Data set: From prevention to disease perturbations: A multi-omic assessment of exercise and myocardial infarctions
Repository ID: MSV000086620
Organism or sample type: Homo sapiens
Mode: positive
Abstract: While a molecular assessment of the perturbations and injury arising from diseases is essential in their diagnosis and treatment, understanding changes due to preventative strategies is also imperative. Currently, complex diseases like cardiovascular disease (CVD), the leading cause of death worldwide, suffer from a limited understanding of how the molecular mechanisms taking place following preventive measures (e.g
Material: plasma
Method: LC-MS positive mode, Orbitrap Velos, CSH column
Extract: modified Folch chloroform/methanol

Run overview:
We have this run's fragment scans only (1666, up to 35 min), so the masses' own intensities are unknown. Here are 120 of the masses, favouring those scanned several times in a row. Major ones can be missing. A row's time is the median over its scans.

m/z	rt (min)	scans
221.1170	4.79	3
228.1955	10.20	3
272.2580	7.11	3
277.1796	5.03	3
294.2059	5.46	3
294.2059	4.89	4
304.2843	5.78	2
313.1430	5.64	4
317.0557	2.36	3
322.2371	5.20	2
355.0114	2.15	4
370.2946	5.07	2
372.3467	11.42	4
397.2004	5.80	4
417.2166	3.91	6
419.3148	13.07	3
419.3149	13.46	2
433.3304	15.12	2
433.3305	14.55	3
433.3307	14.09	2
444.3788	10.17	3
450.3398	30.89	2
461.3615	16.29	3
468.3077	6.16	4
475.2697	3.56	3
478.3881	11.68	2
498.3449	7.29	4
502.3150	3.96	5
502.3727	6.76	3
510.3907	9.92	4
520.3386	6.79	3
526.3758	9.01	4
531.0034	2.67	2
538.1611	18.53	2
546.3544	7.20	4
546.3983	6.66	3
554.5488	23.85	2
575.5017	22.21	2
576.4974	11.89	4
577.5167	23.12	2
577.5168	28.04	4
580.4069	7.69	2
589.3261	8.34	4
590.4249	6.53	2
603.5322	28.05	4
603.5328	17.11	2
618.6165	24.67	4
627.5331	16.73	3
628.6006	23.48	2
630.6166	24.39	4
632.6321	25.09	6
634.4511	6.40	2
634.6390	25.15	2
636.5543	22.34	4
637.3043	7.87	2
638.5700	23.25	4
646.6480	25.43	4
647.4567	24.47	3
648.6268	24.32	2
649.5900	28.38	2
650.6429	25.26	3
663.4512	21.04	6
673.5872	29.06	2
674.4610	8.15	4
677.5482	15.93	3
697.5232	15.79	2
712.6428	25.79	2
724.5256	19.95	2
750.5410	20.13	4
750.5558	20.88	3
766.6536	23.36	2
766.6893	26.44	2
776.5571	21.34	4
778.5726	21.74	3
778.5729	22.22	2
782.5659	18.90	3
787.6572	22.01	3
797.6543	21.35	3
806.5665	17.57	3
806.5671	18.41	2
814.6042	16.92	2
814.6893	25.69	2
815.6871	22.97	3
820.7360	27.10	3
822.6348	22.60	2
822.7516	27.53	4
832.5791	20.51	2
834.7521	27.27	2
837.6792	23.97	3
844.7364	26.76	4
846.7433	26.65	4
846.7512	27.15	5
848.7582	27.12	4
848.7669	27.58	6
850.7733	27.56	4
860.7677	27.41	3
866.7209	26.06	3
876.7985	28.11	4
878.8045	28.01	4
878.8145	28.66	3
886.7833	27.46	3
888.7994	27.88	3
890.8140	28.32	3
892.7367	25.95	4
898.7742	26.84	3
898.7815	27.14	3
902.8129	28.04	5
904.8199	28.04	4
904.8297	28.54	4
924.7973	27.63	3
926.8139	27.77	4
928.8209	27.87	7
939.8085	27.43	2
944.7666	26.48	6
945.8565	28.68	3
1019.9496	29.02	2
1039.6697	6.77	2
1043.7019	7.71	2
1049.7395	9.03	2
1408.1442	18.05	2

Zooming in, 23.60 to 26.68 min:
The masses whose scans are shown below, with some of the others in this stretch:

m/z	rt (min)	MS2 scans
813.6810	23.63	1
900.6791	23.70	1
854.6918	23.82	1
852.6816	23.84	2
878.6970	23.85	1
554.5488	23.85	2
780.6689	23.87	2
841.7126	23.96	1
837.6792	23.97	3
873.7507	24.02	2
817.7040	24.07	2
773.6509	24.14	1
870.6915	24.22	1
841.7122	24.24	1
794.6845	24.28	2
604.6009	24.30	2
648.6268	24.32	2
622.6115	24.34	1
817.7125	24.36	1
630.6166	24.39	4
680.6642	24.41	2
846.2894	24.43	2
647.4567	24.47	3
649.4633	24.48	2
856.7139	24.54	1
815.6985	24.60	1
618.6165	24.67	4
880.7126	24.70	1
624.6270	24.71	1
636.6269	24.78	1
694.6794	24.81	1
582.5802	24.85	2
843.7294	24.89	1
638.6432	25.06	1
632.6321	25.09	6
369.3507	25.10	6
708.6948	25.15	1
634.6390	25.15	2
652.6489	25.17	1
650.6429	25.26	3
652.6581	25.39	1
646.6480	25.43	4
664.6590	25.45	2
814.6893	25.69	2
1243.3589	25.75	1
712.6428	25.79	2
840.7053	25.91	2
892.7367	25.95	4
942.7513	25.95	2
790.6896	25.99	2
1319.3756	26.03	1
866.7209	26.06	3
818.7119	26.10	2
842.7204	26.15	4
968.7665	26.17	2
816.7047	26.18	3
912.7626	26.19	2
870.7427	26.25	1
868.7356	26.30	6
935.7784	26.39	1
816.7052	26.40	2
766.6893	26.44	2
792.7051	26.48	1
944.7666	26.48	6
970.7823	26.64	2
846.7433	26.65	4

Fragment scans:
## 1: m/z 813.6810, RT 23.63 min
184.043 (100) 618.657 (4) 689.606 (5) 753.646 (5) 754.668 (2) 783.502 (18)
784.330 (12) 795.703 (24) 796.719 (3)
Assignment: C47H94N2O6P+; most likely C47H93N2O6P as [M+H]+. No structure assigned. Confidence 0.79.

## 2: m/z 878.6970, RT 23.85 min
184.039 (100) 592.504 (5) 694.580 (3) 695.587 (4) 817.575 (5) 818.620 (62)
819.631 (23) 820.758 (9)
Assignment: Tentatively the lipid PC O-44:5 (C52H96NO7P, [M+H]+). This scan alone may not settle the call. Confidence 0.70.
Peak formulas, by exact mass: 818.620: C49H87O7P+•; 592.504: C33H71NO5P+; 184.039: C11H6NO2+

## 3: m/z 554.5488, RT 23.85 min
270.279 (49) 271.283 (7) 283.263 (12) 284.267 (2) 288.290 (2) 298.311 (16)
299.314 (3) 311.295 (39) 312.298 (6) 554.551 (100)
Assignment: Best ion formula, uncertain: C35H72NO3+. This scan alone may not settle the call. Confidence 0.80.
Peak formulas, by exact mass: 554.551: precursor; 311.295: C20H39O2+; 298.311: C19H40NO+; 288.290: C17H38NO2+; 283.263: C18H35O2+; 270.279: C17H36NO+

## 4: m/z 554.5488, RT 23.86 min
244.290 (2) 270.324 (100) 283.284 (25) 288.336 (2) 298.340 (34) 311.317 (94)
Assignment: Best ion formula, uncertain: C35H72NO3+. This scan alone may not settle the call.

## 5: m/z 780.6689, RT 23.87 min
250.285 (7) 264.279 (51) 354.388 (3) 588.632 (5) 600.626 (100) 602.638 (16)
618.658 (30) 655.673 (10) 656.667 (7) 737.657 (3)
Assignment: The ion is C47H90NO7+. This scan alone may not settle the call.

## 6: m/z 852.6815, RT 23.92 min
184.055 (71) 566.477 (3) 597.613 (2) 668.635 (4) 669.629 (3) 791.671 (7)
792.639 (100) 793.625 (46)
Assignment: Best ion formula, uncertain: C50H95NO7P+. This scan alone may not settle the call.

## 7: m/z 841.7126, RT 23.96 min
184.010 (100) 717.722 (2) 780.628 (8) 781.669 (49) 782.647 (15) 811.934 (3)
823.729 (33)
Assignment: Best ion formula, uncertain: C49H98N2O6P+. This scan alone may not settle the call.

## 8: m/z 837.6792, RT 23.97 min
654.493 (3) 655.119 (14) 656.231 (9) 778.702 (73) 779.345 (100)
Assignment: The ion is C47H95N2NaO6P+. This scan alone may not settle the call. Much of the strong signal is not assigned to this ion.

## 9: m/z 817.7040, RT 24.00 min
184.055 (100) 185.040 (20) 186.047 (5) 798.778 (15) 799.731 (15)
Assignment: Best ion formula, uncertain: C47H96N2O6P+. What was isolated is the M+2 isotope of that ion.

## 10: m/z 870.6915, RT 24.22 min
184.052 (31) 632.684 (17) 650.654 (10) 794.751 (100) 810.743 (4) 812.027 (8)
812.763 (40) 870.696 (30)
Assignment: Best ion formula, uncertain: C50H97NO8P+. This scan alone may not settle the call. Much of the strong signal is not assigned to this ion.

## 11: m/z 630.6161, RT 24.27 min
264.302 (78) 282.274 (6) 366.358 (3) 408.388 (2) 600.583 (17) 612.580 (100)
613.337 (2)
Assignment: The ion is C42H80NO2+. This scan alone may not settle the call.

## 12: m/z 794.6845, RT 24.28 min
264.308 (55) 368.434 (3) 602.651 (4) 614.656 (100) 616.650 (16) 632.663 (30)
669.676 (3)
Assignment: The ion is C48H92NO7+. This scan alone may not settle the call.

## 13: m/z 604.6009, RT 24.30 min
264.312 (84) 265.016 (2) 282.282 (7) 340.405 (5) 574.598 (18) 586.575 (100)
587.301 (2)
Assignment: Reads as inorganic or metal-containing ion. Confidence 0.80.

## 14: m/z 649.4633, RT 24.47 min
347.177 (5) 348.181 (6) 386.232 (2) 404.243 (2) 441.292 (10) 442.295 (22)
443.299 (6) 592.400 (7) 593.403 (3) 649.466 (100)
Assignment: Best ion formula, uncertain: C42H64O3P+. What was isolated is the M+2 isotope of that ion.

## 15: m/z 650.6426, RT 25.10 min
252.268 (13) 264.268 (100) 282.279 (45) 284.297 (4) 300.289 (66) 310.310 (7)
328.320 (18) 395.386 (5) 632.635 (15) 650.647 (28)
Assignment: Fragments are those of a ceramide. Mass fits Cer 18:1;O2/24:0, C42H83NO3, as [M+H]+. Double-bond positions are not determined.
Peak formulas, by exact mass: 650.647: precursor; 632.635: C42H82NO2+ (loss of H2O); 328.320: C20H42NO2+; 310.310: C20H40NO+; 300.289: C18H38NO2+; 282.279: C18H36NO+; 264.268: C18H34N+; 252.268: C17H34N+

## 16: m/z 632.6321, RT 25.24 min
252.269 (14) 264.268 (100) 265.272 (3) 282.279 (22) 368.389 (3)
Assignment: The ion is C42H82NO2+. Confidence 1.00.
Peak formulas, by exact mass: 282.279: C18H36NO+; 264.268: C18H34N+; 252.269: C17H34N+

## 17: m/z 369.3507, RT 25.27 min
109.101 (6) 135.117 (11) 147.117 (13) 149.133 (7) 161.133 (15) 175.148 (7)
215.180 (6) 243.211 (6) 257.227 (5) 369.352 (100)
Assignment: The ion is C27H45+. Confidence 1.00.
Peak formulas, by exact mass: 369.352: precursor; 257.227: C19H29+; 243.211: C18H27+; 215.180: C16H23+; 175.148: C13H19+; 161.133: C12H17+; 149.133: C11H17+; 147.117: C11H15+; 135.117: C10H15+; 109.101: C8H13+

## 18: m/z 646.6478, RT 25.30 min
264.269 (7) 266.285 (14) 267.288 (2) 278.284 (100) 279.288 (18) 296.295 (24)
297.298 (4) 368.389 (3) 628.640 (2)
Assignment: The ion is C43H84NO2+. Confidence 0.99.
Peak formulas, by exact mass: 296.295: C19H38NO+; 278.284: C19H36N+; 266.285: C18H36N+; 264.269: C18H34N+

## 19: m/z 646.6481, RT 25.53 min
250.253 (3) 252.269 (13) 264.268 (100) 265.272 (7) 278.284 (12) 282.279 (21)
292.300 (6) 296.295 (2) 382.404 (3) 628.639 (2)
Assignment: Level 3: Cer 18:1;O2/25:0 | C43H85NO3 | [M+H-H2O]+.
Peak formulas, by exact mass: 292.300: C20H38N+; 282.279: C18H36NO+; 278.284: C19H36N+; 264.268: C18H34N+; 252.269: C17H34N+

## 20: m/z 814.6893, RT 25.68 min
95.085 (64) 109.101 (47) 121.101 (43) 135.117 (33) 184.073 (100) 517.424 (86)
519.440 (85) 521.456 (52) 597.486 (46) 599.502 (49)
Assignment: [M+NH4]+ of TG 48:5, C51H88O6 (rule-based lipid annotation).
Peak formulas, by exact mass: 599.502: C39H67O4+; 597.486: C39H65O4+; 521.456: C33H61O4+; 519.440: C33H59O4+; 517.424: C33H57O4+; 135.117: C10H15+; 121.101: C9H13+; 109.101: C8H13+; 95.085: C7H11+

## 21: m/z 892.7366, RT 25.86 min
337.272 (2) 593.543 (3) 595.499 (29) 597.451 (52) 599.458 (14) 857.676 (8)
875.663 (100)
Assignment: Best ion formula, uncertain: C57H98NO6+. Much of the strong signal is not assigned to this ion.

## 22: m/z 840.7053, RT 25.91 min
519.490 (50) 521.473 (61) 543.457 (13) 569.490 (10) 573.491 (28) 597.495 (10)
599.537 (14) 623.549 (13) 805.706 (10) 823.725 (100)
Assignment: Best ion formula, uncertain: C53H94NO6+.

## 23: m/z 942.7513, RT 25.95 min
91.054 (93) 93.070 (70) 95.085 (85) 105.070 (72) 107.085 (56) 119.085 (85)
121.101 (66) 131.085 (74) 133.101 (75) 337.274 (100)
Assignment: Lipid: TG 58:11 (C61H96O6, [M+NH4]+). Sum composition; the individual chains are not resolved.
Peak formulas, by exact mass: 337.274: C21H37O3+; 133.101: C10H13+; 131.085: C10H11+; 121.101: C9H13+; 119.085: C9H11+; 107.085: C8H11+; 105.070: C8H9+; 95.085: C7H11+; 93.070: C7H9+; 91.054: C7H7+

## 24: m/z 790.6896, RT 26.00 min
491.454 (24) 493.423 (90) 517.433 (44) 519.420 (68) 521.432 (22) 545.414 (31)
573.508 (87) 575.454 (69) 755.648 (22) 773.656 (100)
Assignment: The ion is C49H92NO6+.

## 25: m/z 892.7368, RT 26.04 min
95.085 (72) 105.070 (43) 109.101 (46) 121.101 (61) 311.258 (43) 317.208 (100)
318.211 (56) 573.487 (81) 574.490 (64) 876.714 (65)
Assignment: triacylglycerol; TG 54:8; C57H94O6; [M+NH4]+.
Peak formulas, by exact mass: 573.487: C37H65O4+; 311.258: C19H35O3+; 121.101: C9H13+; 109.101: C8H13+; 105.070: C8H9+; 95.085: C7H11+

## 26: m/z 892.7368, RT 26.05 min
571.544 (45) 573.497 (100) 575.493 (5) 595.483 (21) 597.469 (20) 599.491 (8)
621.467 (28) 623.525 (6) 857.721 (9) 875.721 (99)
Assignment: The ion is C57H98NO6+.

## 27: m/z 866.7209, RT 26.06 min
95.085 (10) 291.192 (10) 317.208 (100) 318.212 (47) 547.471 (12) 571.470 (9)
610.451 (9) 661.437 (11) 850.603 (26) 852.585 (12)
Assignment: Best ion formula, uncertain: C55H96NO6+. This scan alone may not settle the call.

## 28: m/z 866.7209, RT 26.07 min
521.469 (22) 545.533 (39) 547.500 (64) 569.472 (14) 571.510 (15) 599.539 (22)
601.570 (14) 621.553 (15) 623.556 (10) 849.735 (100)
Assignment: Best ion formula, uncertain: C55H96NO6+.

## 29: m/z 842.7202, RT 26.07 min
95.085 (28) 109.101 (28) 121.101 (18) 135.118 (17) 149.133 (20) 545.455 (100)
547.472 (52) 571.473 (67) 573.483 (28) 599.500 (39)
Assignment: [M+NH4]+ of TG 50:5, C53H92O6 (rule-based lipid annotation). Sum composition; the individual chains are not resolved.
Peak formulas, by exact mass: 599.500: C39H67O4+; 571.473: C37H63O4+; 547.472: C35H63O4+; 545.455: C35H61O4+; 149.133: C11H17+; 121.101: C9H13+; 109.101: C8H13+; 95.085: C7H11+

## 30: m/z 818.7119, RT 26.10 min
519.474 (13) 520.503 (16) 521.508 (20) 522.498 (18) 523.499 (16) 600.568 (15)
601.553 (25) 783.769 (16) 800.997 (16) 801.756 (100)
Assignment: Best ion formula, uncertain: C51H94NO6+. What was isolated is the M+2 isotope of that ion.

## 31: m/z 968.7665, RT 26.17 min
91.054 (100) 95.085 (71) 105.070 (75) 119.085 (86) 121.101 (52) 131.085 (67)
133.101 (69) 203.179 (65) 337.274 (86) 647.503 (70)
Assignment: Lipid: TG 60:12 (C63H98O6, [M+NH4]+). Only the total of carbons and double bonds is known.
Peak formulas, by exact mass: 647.503: C43H67O4+; 337.274: C21H37O3+; 203.179: C15H23+; 133.101: C10H13+; 131.085: C10H11+; 121.101: C9H13+; 119.085: C9H11+; 105.070: C8H9+; 95.085: C7H11+; 91.054: C7H7+

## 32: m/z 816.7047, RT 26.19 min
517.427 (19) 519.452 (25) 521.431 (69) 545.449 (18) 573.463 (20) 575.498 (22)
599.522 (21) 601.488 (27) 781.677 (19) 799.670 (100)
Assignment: The ion is C51H94NO6+.

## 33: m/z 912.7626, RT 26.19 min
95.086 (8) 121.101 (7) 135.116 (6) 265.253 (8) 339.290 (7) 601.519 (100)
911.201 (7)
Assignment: Best ion formula, uncertain: C57H102NO7+.
Peak formulas, by exact mass: 601.519: C39H69O4+; 339.290: C21H39O3+; 265.253: C18H33O+; 135.116: C10H15+; 121.101: C9H13+; 95.086: C7H11+

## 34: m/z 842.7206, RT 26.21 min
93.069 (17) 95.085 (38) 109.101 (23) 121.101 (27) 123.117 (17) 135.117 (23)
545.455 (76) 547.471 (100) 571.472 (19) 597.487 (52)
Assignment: Level 3: TG 50:5 | C53H92O6 | [M+NH4]+. Only the total of carbons and double bonds is known.
Peak formulas, by exact mass: 597.487: C39H65O4+; 571.472: C37H63O4+; 547.471: C35H63O4+; 545.455: C35H61O4+; 135.117: C10H15+; 123.117: C9H15+; 121.101: C9H13+; 109.101: C8H13+; 95.085: C7H11+; 93.069: C7H9+

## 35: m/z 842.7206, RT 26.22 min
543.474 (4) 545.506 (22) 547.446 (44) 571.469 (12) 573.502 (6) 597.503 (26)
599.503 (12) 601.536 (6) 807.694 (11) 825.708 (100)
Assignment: Best ion formula, uncertain: C53H96NO6+. Much of the strong signal is not assigned to this ion.

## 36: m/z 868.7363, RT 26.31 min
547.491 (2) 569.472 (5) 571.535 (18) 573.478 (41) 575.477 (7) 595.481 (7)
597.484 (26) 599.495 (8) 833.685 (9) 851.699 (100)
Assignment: Best ion formula, uncertain: C55H98NO6+. This scan alone may not settle the call.

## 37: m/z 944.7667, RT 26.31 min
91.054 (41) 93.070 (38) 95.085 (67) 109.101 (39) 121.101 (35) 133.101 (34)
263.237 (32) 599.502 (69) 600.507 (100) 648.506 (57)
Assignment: triacylglycerol; TG 58:10; C61H98O6; [M+NH4]+. Only the total of carbons and double bonds is known.
Peak formulas, by exact mass: 599.502: C39H67O4+; 263.237: C18H31O+; 133.101: C10H13+; 121.101: C9H13+; 109.101: C8H13+; 95.085: C7H11+; 93.070: C7H9+; 91.054: C7H7+

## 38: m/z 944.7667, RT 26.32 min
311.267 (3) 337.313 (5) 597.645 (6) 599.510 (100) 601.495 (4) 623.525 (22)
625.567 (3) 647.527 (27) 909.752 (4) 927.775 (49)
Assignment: Best ion formula, uncertain: C61H102NO6+. Confidence 0.79.
Peak formulas, by exact mass: 647.527: C43H69NO3+•; 623.525: C38H71O6+

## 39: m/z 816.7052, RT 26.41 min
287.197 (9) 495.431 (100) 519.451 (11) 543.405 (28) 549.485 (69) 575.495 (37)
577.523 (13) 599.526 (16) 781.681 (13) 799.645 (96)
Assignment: Best ion formula, uncertain: C51H94NO6+.

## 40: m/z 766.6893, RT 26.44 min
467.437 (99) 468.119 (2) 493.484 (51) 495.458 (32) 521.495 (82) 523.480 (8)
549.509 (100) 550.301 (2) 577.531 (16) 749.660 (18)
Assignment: Best ion formula, uncertain: C47H92NO6+.

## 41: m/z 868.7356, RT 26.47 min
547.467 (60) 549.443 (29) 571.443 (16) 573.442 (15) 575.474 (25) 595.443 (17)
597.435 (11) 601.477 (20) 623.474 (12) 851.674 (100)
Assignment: Best ion formula, uncertain: C55H98NO6+. Much of the strong signal is not assigned to this ion.

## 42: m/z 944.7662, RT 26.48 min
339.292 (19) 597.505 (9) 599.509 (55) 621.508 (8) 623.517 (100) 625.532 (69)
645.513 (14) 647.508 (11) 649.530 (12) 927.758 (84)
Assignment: C61H102NO6+; most likely C61H98O6 as [M+NH4]+. No structure assigned. Confidence 0.92. Class: Glycerolipids. This scan alone may not settle the call.
Peak formulas, by exact mass: 649.530: C39H71NO6+•; 645.513: C43H67NO3+•; 625.532: C45H69O+; 623.517: C45H67O+; 621.508: C38H69O6+; 339.292: C24H37N+•

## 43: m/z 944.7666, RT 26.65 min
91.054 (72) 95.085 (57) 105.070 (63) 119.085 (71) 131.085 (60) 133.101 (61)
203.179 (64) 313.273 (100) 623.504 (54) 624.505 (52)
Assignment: C61H102NO6+; most likely C61H98O6 as [M+NH4]+. No structure assigned. Confidence 0.99.
Peak formulas, by exact mass: 623.504: C41H67O4+; 313.273: C19H37O3+; 203.179: C15H23+; 133.101: C10H13+; 131.085: C10H11+; 119.085: C9H11+; 105.070: C8H9+; 95.085: C7H11+; 91.054: C7H7+

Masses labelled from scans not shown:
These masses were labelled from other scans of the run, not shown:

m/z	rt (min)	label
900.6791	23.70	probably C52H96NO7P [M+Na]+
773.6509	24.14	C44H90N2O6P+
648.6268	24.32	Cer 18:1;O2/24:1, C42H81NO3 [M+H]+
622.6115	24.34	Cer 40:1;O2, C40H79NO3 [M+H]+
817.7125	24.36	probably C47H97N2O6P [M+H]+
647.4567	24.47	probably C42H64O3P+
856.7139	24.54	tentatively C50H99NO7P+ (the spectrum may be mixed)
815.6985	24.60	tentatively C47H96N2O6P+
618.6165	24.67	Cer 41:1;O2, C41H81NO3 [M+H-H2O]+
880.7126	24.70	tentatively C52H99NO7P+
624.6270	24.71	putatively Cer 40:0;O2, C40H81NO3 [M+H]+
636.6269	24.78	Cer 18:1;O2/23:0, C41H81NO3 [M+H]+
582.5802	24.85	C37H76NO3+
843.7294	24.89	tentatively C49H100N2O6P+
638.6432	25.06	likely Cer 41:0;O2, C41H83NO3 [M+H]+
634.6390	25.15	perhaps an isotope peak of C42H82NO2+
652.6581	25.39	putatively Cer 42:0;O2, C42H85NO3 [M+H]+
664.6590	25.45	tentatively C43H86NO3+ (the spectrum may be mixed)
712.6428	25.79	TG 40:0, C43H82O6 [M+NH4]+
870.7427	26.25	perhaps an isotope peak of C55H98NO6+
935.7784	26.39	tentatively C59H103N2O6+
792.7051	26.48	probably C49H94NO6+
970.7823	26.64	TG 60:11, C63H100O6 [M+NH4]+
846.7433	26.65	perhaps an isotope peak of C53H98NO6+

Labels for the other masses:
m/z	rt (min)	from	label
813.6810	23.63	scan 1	probably C47H93N2O6P [M+H]+
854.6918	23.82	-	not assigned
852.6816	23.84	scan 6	tentatively C50H95NO7P+
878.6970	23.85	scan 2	tentatively PC O-44:5, C52H96NO7P [M+H]+
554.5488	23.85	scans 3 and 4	tentatively C35H72NO3+
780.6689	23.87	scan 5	probably C47H90NO7+
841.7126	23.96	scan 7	tentatively C49H98N2O6P+
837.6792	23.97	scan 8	probably C47H95N2NaO6P+ (the spectrum may be mixed)
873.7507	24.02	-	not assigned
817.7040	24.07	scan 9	perhaps an isotope peak of C47H96N2O6P+
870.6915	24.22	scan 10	tentatively C50H97NO8P+ (the spectrum may be mixed)
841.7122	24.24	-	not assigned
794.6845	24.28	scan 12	probably C48H92NO7+
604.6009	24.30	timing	probably [M+H-H2O]+ of the molecule that gives 622.6115 (Cer 40:1;O2)
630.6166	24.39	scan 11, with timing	probably [M+H-H2O]+ of the molecule that gives 648.6268 (Cer 18:1;O2/24:1)
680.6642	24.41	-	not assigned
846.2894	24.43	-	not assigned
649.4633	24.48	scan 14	perhaps an isotope peak of C42H64O3P+
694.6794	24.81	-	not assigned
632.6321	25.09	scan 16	C42H82NO2+
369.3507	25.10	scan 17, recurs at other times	C27H45+ (perhaps background, or a peak's tail)
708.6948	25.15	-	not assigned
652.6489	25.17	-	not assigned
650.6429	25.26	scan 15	Cer 18:1;O2/24:0, C42H83NO3 [M+H]+
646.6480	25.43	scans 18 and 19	Cer 18:1;O2/25:0, C43H85NO3 [M+H-H2O]+
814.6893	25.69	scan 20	TG 48:5, C51H88O6 [M+NH4]+
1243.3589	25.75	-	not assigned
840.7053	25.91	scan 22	tentatively C53H94NO6+
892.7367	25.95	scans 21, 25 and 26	TG 54:8, C57H94O6 [M+NH4]+
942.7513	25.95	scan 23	TG 58:11, C61H96O6 [M+NH4]+
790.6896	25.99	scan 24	probably C49H92NO6+
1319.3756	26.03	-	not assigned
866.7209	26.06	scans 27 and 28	tentatively C55H96NO6+
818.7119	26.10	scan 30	perhaps an isotope peak of C51H94NO6+
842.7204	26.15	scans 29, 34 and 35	TG 50:5, C53H92O6 [M+NH4]+
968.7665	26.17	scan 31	TG 60:12, C63H98O6 [M+NH4]+
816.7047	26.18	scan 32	probably C51H94NO6+
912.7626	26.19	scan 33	tentatively C57H102NO7+
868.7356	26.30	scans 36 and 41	tentatively C55H98NO6+
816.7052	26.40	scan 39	tentatively C51H94NO6+
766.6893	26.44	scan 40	tentatively C47H92NO6+
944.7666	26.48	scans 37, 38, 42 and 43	TG 58:10, C61H98O6 [M+NH4]+

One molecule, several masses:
- At 24.32 min, 2 masses probably come from one molecule, Cer 18:1;O2/24:1 (C42H81NO3): 648.6268 [M+H]+ and 630.6166 [M+H-H2O]+.
- At 24.34 min, 2 masses probably come from one molecule, Cer 40:1;O2 (C40H79NO3): 622.6115 [M+H]+ and 604.6009 [M+H-H2O]+.